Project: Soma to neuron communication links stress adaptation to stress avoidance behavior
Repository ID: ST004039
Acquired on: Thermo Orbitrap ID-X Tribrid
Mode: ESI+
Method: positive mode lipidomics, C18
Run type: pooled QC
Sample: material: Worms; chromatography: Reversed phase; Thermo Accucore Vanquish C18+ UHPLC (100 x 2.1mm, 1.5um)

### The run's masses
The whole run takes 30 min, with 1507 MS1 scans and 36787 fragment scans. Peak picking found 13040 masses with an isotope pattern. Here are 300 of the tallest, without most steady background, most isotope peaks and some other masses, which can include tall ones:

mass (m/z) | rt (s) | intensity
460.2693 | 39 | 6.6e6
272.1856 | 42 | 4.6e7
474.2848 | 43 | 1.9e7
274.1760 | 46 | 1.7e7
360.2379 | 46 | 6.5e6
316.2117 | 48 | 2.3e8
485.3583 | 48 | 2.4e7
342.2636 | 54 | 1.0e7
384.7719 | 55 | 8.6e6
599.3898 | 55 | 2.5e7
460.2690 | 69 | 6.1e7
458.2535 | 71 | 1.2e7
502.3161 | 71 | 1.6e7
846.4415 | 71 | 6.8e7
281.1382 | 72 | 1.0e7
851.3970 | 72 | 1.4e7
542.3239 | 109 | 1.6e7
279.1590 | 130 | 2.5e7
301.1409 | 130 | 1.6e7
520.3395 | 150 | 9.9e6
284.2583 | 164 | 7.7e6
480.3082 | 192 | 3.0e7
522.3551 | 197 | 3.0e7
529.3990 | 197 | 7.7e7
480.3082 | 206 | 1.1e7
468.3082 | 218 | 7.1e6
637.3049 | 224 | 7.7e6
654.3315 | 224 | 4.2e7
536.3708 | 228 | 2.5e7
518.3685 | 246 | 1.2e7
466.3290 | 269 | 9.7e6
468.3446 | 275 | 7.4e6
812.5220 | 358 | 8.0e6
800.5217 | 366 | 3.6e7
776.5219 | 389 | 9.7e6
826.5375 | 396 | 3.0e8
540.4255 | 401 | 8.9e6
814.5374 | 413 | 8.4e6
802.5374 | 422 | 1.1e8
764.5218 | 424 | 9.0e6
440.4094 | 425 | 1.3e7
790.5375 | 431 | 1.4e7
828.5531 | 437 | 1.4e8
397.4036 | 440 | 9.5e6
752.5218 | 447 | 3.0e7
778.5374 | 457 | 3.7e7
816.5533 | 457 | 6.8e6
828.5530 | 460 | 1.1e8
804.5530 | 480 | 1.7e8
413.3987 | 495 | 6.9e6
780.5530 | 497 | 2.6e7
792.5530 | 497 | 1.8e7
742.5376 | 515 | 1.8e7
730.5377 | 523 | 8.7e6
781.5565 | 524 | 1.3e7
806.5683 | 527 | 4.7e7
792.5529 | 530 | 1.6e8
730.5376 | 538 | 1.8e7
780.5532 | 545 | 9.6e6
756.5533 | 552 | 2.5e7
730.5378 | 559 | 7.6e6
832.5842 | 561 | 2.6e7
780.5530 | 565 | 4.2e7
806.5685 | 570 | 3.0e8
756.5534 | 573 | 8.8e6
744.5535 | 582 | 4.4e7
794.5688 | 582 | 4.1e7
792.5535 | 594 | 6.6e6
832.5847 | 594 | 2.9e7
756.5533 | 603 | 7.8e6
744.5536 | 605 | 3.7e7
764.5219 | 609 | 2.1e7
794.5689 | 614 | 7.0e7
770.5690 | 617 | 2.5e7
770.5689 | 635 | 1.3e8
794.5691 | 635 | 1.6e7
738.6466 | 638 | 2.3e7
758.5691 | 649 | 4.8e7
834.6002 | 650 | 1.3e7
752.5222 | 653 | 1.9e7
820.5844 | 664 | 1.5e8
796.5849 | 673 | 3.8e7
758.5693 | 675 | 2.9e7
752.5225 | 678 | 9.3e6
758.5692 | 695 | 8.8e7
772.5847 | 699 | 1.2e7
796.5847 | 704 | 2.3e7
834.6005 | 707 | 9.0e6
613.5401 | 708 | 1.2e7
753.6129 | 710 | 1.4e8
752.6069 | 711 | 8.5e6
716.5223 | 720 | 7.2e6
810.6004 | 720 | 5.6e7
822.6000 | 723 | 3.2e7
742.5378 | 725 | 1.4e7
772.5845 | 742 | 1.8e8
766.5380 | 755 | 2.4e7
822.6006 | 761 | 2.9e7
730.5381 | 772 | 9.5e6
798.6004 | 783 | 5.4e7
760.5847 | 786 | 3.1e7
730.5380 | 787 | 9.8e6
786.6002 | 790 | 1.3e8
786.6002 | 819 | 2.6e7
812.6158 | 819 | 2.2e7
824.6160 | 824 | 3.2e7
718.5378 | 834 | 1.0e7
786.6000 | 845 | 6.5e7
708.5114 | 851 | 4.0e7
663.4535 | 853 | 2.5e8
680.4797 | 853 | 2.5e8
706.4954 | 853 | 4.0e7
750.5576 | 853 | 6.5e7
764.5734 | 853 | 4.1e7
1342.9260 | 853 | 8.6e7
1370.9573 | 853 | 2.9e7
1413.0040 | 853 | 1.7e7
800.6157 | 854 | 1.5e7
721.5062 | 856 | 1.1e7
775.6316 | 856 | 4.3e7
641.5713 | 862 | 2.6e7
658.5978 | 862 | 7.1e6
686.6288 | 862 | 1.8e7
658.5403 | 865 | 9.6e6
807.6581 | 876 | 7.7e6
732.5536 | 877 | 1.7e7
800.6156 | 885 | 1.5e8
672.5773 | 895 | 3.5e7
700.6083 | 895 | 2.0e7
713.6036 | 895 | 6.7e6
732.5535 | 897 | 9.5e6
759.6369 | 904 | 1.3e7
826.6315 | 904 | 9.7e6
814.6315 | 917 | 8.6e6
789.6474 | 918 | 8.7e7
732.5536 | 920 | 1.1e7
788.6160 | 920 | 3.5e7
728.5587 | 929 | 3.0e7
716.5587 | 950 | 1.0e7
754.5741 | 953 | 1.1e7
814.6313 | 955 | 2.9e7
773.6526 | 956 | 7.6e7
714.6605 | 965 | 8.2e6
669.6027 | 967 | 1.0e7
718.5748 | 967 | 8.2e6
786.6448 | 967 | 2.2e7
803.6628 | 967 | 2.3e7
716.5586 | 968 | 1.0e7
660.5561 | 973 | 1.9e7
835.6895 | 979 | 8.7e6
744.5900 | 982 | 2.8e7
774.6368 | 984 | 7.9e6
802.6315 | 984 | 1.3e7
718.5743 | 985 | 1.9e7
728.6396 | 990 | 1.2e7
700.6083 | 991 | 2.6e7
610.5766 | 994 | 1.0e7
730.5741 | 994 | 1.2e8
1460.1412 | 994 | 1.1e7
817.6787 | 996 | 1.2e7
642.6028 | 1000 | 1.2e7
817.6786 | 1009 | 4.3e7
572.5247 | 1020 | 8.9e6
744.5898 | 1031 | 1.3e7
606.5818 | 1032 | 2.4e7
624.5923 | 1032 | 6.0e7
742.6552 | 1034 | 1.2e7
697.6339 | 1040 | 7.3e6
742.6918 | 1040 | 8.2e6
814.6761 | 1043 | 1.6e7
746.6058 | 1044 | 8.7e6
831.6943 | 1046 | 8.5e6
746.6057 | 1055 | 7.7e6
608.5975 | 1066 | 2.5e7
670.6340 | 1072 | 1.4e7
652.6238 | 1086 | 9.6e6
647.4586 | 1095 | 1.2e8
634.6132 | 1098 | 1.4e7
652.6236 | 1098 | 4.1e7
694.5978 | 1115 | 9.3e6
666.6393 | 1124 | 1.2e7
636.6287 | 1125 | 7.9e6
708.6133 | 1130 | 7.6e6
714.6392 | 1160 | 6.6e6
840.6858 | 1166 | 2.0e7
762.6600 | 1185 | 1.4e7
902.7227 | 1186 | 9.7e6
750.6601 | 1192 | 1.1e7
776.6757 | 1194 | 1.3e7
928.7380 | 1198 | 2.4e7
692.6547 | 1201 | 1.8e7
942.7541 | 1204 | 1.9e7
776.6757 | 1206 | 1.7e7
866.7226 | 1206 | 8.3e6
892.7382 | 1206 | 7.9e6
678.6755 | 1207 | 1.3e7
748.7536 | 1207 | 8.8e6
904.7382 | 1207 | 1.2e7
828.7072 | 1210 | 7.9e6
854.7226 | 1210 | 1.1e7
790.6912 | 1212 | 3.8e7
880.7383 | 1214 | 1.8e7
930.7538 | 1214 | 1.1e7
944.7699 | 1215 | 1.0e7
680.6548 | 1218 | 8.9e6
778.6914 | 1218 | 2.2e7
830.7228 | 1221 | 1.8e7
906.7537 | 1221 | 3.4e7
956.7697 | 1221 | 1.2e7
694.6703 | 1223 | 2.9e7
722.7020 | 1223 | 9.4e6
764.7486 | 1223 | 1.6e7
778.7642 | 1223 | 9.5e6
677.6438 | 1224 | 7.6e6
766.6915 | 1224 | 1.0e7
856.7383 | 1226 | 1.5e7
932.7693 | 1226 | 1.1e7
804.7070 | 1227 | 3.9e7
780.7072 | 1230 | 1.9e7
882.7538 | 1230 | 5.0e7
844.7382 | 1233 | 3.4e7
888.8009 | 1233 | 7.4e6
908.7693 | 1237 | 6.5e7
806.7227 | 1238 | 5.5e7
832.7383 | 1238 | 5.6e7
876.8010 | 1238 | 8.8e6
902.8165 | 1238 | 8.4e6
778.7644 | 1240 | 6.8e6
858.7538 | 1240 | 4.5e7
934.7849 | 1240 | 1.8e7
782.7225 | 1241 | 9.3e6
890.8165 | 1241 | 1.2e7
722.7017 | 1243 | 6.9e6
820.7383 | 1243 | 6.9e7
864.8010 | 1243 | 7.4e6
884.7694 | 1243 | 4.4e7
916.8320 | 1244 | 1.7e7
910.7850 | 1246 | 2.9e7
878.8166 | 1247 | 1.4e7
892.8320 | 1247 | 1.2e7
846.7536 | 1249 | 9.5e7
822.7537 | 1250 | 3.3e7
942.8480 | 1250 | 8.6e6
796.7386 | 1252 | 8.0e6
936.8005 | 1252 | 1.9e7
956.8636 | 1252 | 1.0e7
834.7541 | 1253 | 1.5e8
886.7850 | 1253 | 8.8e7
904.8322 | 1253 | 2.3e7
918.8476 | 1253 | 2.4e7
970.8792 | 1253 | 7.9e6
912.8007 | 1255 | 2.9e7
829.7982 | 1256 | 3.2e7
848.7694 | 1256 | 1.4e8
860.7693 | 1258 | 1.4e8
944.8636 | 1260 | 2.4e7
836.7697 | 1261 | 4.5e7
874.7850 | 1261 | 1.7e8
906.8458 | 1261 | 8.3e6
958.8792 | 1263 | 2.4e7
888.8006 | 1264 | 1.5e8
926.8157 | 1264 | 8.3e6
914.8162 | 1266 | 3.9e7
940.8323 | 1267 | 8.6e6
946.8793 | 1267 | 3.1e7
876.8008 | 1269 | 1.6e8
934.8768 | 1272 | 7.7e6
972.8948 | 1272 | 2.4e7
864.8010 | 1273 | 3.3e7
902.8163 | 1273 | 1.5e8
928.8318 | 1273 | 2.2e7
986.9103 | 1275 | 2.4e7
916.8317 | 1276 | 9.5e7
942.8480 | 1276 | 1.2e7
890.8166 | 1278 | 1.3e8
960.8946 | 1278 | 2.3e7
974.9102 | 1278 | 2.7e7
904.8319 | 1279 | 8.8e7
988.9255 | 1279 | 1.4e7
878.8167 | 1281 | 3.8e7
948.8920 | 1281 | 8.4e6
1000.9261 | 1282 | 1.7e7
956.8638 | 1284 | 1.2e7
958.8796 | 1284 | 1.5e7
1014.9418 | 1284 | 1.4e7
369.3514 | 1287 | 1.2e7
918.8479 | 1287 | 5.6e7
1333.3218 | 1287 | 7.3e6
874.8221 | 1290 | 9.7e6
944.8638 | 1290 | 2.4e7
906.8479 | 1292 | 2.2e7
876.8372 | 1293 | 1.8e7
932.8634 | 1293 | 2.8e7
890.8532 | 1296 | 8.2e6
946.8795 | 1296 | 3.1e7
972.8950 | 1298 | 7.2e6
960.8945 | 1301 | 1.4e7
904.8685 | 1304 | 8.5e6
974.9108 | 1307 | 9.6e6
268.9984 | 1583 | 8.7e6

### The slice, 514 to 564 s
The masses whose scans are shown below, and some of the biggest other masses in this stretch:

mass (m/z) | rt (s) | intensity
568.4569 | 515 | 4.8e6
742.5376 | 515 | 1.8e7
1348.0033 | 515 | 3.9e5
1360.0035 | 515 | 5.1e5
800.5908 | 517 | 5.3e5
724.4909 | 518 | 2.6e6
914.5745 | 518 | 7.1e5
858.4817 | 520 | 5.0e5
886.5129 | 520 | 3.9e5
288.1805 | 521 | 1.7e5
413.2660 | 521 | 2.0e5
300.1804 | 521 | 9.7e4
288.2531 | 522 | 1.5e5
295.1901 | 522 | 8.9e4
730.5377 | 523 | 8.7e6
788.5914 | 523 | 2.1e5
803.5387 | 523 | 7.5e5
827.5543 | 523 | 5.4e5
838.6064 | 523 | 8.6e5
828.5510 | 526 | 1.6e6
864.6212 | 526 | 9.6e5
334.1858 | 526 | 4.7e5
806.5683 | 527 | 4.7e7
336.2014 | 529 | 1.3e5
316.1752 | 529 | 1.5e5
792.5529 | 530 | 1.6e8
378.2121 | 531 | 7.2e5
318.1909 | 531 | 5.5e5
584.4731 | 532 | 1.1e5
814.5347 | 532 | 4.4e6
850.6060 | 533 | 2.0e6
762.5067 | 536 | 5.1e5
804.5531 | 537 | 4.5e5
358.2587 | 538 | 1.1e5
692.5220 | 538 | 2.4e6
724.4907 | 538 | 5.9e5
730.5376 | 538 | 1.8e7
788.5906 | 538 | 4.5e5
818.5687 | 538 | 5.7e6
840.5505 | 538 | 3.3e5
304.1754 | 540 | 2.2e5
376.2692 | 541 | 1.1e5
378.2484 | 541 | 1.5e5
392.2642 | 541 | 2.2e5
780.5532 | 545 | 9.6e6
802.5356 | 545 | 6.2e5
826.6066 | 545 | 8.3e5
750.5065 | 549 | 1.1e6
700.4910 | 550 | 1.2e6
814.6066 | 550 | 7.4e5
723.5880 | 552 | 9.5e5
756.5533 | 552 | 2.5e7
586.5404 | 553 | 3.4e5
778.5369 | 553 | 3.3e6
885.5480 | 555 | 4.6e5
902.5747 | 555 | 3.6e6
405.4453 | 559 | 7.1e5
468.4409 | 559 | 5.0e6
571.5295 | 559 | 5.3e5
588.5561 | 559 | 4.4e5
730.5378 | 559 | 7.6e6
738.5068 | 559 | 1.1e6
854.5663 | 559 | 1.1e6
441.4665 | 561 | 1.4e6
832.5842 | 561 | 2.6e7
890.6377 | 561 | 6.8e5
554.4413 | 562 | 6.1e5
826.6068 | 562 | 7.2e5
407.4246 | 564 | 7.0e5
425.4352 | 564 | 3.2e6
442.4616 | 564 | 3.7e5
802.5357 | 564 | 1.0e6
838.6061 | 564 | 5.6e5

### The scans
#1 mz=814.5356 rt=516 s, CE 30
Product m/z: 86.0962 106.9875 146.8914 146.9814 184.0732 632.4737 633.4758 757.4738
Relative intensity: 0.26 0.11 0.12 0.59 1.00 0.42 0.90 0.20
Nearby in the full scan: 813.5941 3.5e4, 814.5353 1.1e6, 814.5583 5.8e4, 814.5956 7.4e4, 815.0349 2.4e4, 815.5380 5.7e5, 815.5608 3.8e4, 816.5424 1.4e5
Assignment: The ion is C45H78NNaO8P+. Class: Glycerophospholipids. This scan alone may not settle the call.
Fragment ions: 146.9814 C2H5NaO4P+ | 106.9875 H5NaO3P+ | 86.0962 C5H12N+

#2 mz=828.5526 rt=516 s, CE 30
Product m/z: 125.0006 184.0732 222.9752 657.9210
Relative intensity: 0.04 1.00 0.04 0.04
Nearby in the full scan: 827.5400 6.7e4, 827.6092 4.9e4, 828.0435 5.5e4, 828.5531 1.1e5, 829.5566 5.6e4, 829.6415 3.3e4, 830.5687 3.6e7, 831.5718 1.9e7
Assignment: Ion C48H79NO8P+, likely [M+H]+ of C48H78NO8P; structure open. Class: Glycerophospholipids.
Fragment ions: 184.0732 C5H15NO4P+

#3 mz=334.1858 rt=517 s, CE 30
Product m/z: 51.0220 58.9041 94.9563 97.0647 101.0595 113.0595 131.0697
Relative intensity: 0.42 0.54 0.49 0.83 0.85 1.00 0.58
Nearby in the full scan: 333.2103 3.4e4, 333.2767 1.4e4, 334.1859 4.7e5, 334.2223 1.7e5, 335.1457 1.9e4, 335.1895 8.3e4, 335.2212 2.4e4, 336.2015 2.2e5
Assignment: Ion C15H28NO7+, likely [M+NH4]+ of C15H24O7; structure open. This scan alone may not settle the call.
Fragment ions: 131.0697 C6H11O3+ | 113.0595 C6H9O2+ | 101.0595 C5H9O2+ | 97.0647 C6H9O+ | 51.0220 C4H3+

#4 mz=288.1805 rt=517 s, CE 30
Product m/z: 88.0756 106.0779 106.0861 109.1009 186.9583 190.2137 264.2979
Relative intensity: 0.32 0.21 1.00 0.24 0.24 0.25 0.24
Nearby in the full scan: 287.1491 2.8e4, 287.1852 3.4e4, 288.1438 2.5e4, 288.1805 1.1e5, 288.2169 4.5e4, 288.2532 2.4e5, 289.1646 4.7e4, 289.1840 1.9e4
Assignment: The ion is C14H26NO5+. This scan alone may not settle the call. The spectrum may be mixed.
Fragment ions: 109.1009 C8H13+ (C6H13NO5 lost) | 106.0861 C4H12NO2+ (C10H14O3 lost) | 106.0779 C8H10+• | 88.0756 C4H10NO+

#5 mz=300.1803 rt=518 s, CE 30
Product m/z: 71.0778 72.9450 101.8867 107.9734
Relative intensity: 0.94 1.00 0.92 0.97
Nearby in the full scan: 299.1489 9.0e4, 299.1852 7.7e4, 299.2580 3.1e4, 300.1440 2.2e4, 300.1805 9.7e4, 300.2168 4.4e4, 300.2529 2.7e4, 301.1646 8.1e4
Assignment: The ion is C15H26NO5+. This scan alone may not settle the call. Much of the strong signal is not assigned to this ion.

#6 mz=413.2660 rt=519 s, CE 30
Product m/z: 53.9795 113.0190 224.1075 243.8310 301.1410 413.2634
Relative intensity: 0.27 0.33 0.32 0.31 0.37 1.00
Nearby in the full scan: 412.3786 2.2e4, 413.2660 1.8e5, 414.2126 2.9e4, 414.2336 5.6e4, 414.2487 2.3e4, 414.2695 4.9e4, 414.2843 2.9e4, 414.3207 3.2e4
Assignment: Ion formula probably C24H38NaO4+. This scan alone may not settle the call.

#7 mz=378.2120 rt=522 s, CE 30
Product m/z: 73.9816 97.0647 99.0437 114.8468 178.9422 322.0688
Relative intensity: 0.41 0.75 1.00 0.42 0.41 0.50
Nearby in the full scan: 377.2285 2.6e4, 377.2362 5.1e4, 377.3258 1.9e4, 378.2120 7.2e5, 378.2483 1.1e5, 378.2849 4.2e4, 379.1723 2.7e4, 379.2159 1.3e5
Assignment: Ion C17H32NO8+, likely [M+NH4]+ of C17H28O8; structure open. This scan alone may not settle the call.
Fragment ions: 99.0437 C5H7O2+ | 97.0647 C6H9O+
Possible structures for C17H28O8 [M+NH4]+ (probability): 0.34 C(OCC(COCC1CO1)(COCC1CO1)COCC1CO1)C1CO1 | 0.05 CCC(=O)OCC(COC(=O)CC)(COC(=O)CC)COC(=O)CC | 0.61 something else

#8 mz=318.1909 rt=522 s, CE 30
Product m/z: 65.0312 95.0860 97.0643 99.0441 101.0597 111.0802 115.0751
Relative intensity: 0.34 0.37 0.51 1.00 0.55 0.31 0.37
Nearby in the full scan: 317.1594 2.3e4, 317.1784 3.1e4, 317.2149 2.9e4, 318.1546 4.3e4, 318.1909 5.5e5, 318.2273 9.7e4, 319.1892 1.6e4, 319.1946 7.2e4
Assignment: Ion C15H28NO6+, likely [M+NH4]+ of C15H24O6; structure open.
Fragment ions: 115.0751 C6H11O2+ | 111.0802 C7H11O+ | 101.0597 C5H9O2+ | 99.0441 C5H7O2+ | 97.0643 C6H9O+ | 95.0860 C7H11+

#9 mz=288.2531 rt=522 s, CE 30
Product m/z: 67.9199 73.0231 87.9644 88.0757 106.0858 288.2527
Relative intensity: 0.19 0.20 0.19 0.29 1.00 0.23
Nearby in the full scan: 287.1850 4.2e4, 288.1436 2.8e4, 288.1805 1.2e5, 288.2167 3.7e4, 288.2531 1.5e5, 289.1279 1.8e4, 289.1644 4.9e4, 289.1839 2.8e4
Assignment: [M+H]+ of C16H33NO3; a weak lead is Lauryl diethanolamide, CCCCCCCCCCCC(=O)N(CCO)CCO or something close to it. Class: Fatty Acyls. The spectrum may be mixed.
Fragment ions: 288.2527 C16H34NO3+ precursor | 106.0858 C4H12NO2+ (C12H22O lost) | 88.0757 C4H10NO+
Possible structures for C16H33NO3 [M+H]+ (probability): 0.32 Lauryl diethanolamide, CCCCCCCCCCCC(=O)N(CCO)CCO | 0.68 something else

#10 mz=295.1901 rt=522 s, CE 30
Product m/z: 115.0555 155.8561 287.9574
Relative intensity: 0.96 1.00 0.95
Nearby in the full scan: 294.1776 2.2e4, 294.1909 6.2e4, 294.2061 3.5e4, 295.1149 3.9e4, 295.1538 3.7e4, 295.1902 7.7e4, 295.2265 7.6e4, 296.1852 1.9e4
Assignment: Ion formula probably C17H27O4+. This scan alone may not settle the call. The spectrum may be mixed.

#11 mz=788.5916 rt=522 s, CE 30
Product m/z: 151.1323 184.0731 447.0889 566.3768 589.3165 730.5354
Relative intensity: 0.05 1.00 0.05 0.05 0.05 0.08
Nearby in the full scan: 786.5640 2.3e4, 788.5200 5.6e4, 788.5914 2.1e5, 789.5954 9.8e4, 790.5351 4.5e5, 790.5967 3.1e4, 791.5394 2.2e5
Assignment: Ion formula probably C42H83N3O8P+. Another ion of the same compound would help confirm this.
Fragment ions: 730.5354 C40H77NO8P+ (C2H6N2 lost) | 184.0731 C5H15NO4P+

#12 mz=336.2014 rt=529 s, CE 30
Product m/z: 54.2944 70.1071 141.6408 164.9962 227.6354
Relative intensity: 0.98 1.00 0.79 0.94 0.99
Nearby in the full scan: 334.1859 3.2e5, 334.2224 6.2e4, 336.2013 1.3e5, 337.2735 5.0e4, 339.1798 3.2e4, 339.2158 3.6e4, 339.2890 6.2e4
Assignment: Ion formula probably C15H30NO7+. Another ion of the same compound would help confirm this. Much of the strong signal is not assigned to this ion.

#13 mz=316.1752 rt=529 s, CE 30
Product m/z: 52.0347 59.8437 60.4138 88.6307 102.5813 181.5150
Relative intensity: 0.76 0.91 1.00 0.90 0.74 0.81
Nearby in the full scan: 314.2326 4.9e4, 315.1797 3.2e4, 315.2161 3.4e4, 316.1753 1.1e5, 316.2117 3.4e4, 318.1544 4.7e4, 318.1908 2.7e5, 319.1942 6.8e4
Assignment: Ion formula probably C15H26NO6+. This scan alone may not settle the call. Much of the strong signal is not assigned to this ion.

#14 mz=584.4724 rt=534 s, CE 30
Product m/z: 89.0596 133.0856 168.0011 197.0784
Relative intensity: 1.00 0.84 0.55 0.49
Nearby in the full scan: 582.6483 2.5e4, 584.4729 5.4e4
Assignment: Ion formula probably C30H66NO9+.
Fragment ions: 133.0856 C6H13O3+ | 89.0596 C4H9O2+
Possible structures for C30H62O9 [M+NH4]+ (probability): 0.26 CCCCCCCCCCCCCCOCCOCCOCCOCCOCCOCCOCCOCCO | 0.74 something else

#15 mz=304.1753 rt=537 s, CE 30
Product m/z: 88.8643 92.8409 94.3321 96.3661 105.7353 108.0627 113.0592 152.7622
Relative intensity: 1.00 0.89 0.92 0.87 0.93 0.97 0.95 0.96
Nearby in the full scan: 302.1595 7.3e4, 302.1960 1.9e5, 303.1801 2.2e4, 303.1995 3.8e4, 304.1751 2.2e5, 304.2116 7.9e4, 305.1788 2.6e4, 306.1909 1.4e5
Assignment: Ion formula probably C14H26NO6+. Much of the strong signal is not assigned to this ion.

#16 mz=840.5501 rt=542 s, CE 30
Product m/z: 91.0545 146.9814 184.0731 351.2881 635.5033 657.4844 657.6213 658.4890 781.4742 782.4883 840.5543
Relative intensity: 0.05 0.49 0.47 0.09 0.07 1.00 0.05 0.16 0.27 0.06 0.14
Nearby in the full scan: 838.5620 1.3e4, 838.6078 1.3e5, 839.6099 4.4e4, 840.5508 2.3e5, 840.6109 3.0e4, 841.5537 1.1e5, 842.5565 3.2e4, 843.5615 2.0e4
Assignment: Ion formula probably C47H80NNaO8P+. Class: Glycerophospholipids.
Fragment ions: 840.5543 C47H80NNaO8P+ precursor | 781.4742 C44H71NaO8P+ (C3H9N lost) | 635.5033 C42H67O4+ | 351.2881 C22H39O3+ | 146.9814 C2H5NaO4P+ | 91.0545 C7H7+

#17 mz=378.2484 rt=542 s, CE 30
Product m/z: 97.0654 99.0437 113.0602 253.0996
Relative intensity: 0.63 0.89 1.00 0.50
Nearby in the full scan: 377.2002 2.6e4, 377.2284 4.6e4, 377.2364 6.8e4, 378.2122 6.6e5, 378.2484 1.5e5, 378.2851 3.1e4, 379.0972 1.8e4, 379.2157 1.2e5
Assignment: The ion is C18H36NO7+.
Fragment ions: 113.0602 C6H9O2+ | 99.0437 C5H7O2+ | 97.0654 C6H9O+

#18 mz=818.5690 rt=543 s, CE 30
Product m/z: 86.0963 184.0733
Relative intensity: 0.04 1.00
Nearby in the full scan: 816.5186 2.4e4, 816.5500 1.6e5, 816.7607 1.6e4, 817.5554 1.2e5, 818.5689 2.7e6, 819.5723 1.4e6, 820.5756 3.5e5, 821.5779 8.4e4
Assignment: Ion C47H81NO8P+, likely [M+H]+ of C47H80NO8P; structure open. Class: Glycerophospholipids.
Fragment ions: 184.0733 C5H15NO4P+

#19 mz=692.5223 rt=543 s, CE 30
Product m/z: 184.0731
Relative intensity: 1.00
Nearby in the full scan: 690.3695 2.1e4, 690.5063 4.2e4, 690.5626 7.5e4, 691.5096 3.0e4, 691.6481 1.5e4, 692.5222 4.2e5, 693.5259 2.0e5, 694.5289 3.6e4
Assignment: Fragments are those of a phosphatidylcholine. Mass fits PC 29:0, C37H74NO8P, as [M+H]+. Only the total of carbons and double bonds is known.
Fragment ions: 184.0731 C5H15NO4P+

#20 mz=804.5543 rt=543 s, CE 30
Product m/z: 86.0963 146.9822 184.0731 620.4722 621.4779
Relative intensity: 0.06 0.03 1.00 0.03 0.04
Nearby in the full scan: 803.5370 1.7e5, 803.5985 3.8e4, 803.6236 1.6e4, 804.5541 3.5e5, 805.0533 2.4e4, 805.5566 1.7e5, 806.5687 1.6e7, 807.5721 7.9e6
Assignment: Lipid PC 38:7 (C46H78NO8P, [M+H]+); chains and positions are not fixed.
Fragment ions: 184.0731 C5H15NO4P+ | 86.0963 C5H12N+

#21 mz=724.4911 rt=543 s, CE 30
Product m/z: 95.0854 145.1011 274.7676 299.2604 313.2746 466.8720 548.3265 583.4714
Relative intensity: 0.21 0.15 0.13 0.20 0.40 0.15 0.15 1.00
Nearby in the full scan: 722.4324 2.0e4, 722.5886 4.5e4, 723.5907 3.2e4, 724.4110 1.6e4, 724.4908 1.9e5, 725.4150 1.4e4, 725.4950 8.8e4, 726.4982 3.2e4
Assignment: Level 3: PE 35:5 | C40H70NO8P | [M+H]+. Sum composition; the individual chains are not resolved.
Fragment ions: 583.4714 C38H63O4+ (C2H8NO4P lost) | 548.3265 C31H49O6P+• | 299.2604 C21H33N+• | 145.1011 C11H13+ | 95.0854 C7H11+

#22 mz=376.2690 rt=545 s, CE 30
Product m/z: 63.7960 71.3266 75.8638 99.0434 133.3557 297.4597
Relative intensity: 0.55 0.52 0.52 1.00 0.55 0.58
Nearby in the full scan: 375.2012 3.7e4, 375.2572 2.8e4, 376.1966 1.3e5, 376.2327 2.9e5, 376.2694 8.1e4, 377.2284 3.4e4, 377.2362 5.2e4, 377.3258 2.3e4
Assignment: Ion formula probably C19H38NO6+. This scan alone may not settle the call. Much of the strong signal is not assigned to this ion. The spectrum may be mixed.

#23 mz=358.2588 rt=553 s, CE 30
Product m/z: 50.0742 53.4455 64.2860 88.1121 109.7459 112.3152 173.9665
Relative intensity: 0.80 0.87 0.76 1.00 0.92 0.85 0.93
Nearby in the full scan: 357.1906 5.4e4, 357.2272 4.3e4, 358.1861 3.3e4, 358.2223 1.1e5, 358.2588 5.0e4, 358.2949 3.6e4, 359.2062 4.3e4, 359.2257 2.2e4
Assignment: Ion formula probably C19H36NO5+. Another ion of the same compound would help confirm this. Much of the strong signal is not assigned to this ion. The spectrum may be mixed.

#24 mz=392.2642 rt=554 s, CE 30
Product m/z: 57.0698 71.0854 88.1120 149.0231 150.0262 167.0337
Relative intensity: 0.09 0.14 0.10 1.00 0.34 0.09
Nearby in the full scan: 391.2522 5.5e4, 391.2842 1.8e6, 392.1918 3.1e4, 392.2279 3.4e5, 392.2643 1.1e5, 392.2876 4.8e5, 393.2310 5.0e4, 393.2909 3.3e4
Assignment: Ion formula probably C19H38NO7+. Another ion of the same compound would help confirm this. The spectrum may be mixed.
Fragment ions: 167.0337 C8H7O4+ | 149.0231 C8H5O3+ | 88.1120 C5H14N+ | 71.0854 C5H11+ | 57.0698 C4H9+

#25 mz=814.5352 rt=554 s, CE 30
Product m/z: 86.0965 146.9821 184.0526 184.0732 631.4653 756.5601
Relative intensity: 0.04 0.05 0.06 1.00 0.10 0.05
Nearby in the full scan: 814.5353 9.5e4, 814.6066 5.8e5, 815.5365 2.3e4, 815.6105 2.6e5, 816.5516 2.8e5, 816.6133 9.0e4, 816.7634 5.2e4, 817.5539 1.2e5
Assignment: Ion formula probably C45H78NNaO8P+. Class: Glycerophospholipids. The spectrum may be mixed.
Fragment ions: 631.4653 C33H69NaO7P+ (C12H9NO lost) | 146.9821 C2H5NaO4P+ | 86.0965 C5H12N+

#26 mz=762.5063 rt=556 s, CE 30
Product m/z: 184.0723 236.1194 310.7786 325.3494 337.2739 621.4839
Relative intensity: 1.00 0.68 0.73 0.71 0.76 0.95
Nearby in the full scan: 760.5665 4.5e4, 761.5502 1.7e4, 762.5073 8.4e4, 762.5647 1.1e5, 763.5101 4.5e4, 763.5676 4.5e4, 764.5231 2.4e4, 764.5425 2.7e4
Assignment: Ion formula probably C43H73NO8P+. Class: Glycerophospholipids. The spectrum may be mixed.
Fragment ions: 337.2739 C21H37O3+ | 184.0723 C5H15NO4P+

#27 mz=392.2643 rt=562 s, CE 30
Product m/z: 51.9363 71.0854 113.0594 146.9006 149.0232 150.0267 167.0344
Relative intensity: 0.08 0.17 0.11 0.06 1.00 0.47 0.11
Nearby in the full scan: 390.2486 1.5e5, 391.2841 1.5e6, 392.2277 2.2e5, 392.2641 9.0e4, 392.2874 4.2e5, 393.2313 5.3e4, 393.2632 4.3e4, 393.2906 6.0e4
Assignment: Ion formula probably C19H38NO7+. The call may need more than this one scan. The spectrum may be mixed.
Fragment ions: 167.0344 C8H7O4+ | 149.0232 C8H5O3+ | 113.0594 C6H9O2+ | 71.0854 C5H11+

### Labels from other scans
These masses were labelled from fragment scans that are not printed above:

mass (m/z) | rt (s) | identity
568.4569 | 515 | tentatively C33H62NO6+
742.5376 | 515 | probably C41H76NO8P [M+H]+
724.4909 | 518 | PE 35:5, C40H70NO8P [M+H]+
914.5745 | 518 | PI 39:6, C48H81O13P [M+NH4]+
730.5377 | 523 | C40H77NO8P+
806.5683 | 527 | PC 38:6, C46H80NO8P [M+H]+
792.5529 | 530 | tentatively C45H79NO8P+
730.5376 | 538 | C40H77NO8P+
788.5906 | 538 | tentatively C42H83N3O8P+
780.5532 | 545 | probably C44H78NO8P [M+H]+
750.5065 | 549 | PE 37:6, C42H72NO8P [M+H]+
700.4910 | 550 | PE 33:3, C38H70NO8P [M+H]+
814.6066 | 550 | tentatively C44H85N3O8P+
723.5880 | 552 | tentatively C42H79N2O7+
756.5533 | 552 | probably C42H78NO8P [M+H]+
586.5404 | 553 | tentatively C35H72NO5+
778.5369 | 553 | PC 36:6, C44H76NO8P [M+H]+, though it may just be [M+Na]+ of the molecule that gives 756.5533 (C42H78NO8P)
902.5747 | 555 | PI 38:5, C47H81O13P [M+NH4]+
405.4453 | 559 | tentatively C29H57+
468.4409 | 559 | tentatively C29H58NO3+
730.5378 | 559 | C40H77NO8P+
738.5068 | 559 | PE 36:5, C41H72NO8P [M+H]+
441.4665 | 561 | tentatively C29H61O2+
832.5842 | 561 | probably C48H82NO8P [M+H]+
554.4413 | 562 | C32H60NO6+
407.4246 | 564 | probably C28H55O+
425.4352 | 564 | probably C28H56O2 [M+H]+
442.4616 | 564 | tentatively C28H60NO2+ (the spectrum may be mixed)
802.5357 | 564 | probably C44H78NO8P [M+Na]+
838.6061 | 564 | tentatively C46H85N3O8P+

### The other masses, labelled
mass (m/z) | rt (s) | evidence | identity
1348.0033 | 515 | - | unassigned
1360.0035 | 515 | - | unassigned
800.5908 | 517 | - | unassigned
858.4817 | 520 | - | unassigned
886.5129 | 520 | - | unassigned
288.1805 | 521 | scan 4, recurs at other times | probably C14H26NO5+ (the spectrum may be mixed) (perhaps background, or a peak's tail)
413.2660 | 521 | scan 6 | tentatively C24H38NaO4+
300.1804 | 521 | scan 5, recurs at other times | probably C15H26NO5+ (the spectrum may be mixed) (perhaps background, or a peak's tail)
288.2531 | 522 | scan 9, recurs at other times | tentatively Lauryl diethanolamide or an isomer, C16H33NO3 [M+H]+ (the spectrum may be mixed), usually a lab contaminant (perhaps background, or a peak's tail)
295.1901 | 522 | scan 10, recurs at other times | tentatively C17H27O4+ (the spectrum may be mixed) (perhaps background, or a peak's tail)
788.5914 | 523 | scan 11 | tentatively C42H83N3O8P+
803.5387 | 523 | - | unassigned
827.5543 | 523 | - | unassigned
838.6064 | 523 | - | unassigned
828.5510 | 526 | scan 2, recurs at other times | probably C48H78NO8P [M+H]+ (perhaps background, or a peak's tail)
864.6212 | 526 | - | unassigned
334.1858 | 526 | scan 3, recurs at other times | probably C15H24O7 [M+NH4]+ (perhaps background, or a peak's tail)
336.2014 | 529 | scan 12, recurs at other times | tentatively C15H30NO7+ (the spectrum may be mixed) (perhaps background, or a peak's tail)
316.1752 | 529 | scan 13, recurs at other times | tentatively C15H26NO6+ (the spectrum may be mixed) (perhaps background, or a peak's tail)
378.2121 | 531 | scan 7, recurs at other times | probably C17H28O8 [M+NH4]+ (perhaps background, or a peak's tail)
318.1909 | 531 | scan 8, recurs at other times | probably C15H24O6 [M+NH4]+ (perhaps background, or a peak's tail)
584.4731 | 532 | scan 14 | tentatively C30H66NO9+
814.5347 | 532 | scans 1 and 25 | probably C45H78NNaO8P+
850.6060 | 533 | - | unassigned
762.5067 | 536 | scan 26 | tentatively C43H73NO8P+ (the spectrum may be mixed)
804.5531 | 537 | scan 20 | PC 38:7, C46H78NO8P [M+H]+
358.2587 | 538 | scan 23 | tentatively C19H36NO5+ (the spectrum may be mixed)
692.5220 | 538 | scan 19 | PC 29:0, C37H74NO8P [M+H]+
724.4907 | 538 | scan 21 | PE 35:5, C40H70NO8P [M+H]+
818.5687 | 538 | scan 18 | probably C47H80NO8P [M+H]+
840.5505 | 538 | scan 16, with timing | probably [M+Na]+ of the molecule that gives 818.5687 (C47H80NO8P)
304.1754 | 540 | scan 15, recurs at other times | tentatively C14H26NO6+ (the spectrum may be mixed) (perhaps background, or a peak's tail)
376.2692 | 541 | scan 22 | tentatively C19H38NO6+ (the spectrum may be mixed)
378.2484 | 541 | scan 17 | C18H36NO7+
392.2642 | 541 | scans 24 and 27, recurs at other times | tentatively C19H38NO7+ (the spectrum may be mixed) (perhaps background, or a peak's tail)
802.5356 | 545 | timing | probably [M+Na]+ of the molecule that gives 780.5532 (C44H78NO8P)
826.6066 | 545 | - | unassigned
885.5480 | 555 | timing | probably [M+H]+ of the molecule that gives 902.5747 (PI 38:5)
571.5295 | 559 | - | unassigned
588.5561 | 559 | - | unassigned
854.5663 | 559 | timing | probably [M+Na]+ of the molecule that gives 832.5842 (C48H82NO8P)
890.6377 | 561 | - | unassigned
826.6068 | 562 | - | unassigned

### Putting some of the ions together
- At 538 s, 2 masses probably come from one molecule, C47H80NO8P: 818.5687 [M+H]+ and 840.5505 [M+Na]+.
- At 545 s, 2 masses probably come from one molecule, C44H78NO8P: 780.5532 [M+H]+ and 802.5356 [M+Na]+.
- At 555 s, 2 masses probably come from one molecule, PI 38:5 (C47H81O13P): 902.5747 [M+NH4]+ and 885.5480 [M+H]+.
- At 561 s, 2 masses probably come from one molecule, C48H82NO8P: 832.5842 [M+H]+ and 854.5663 [M+Na]+.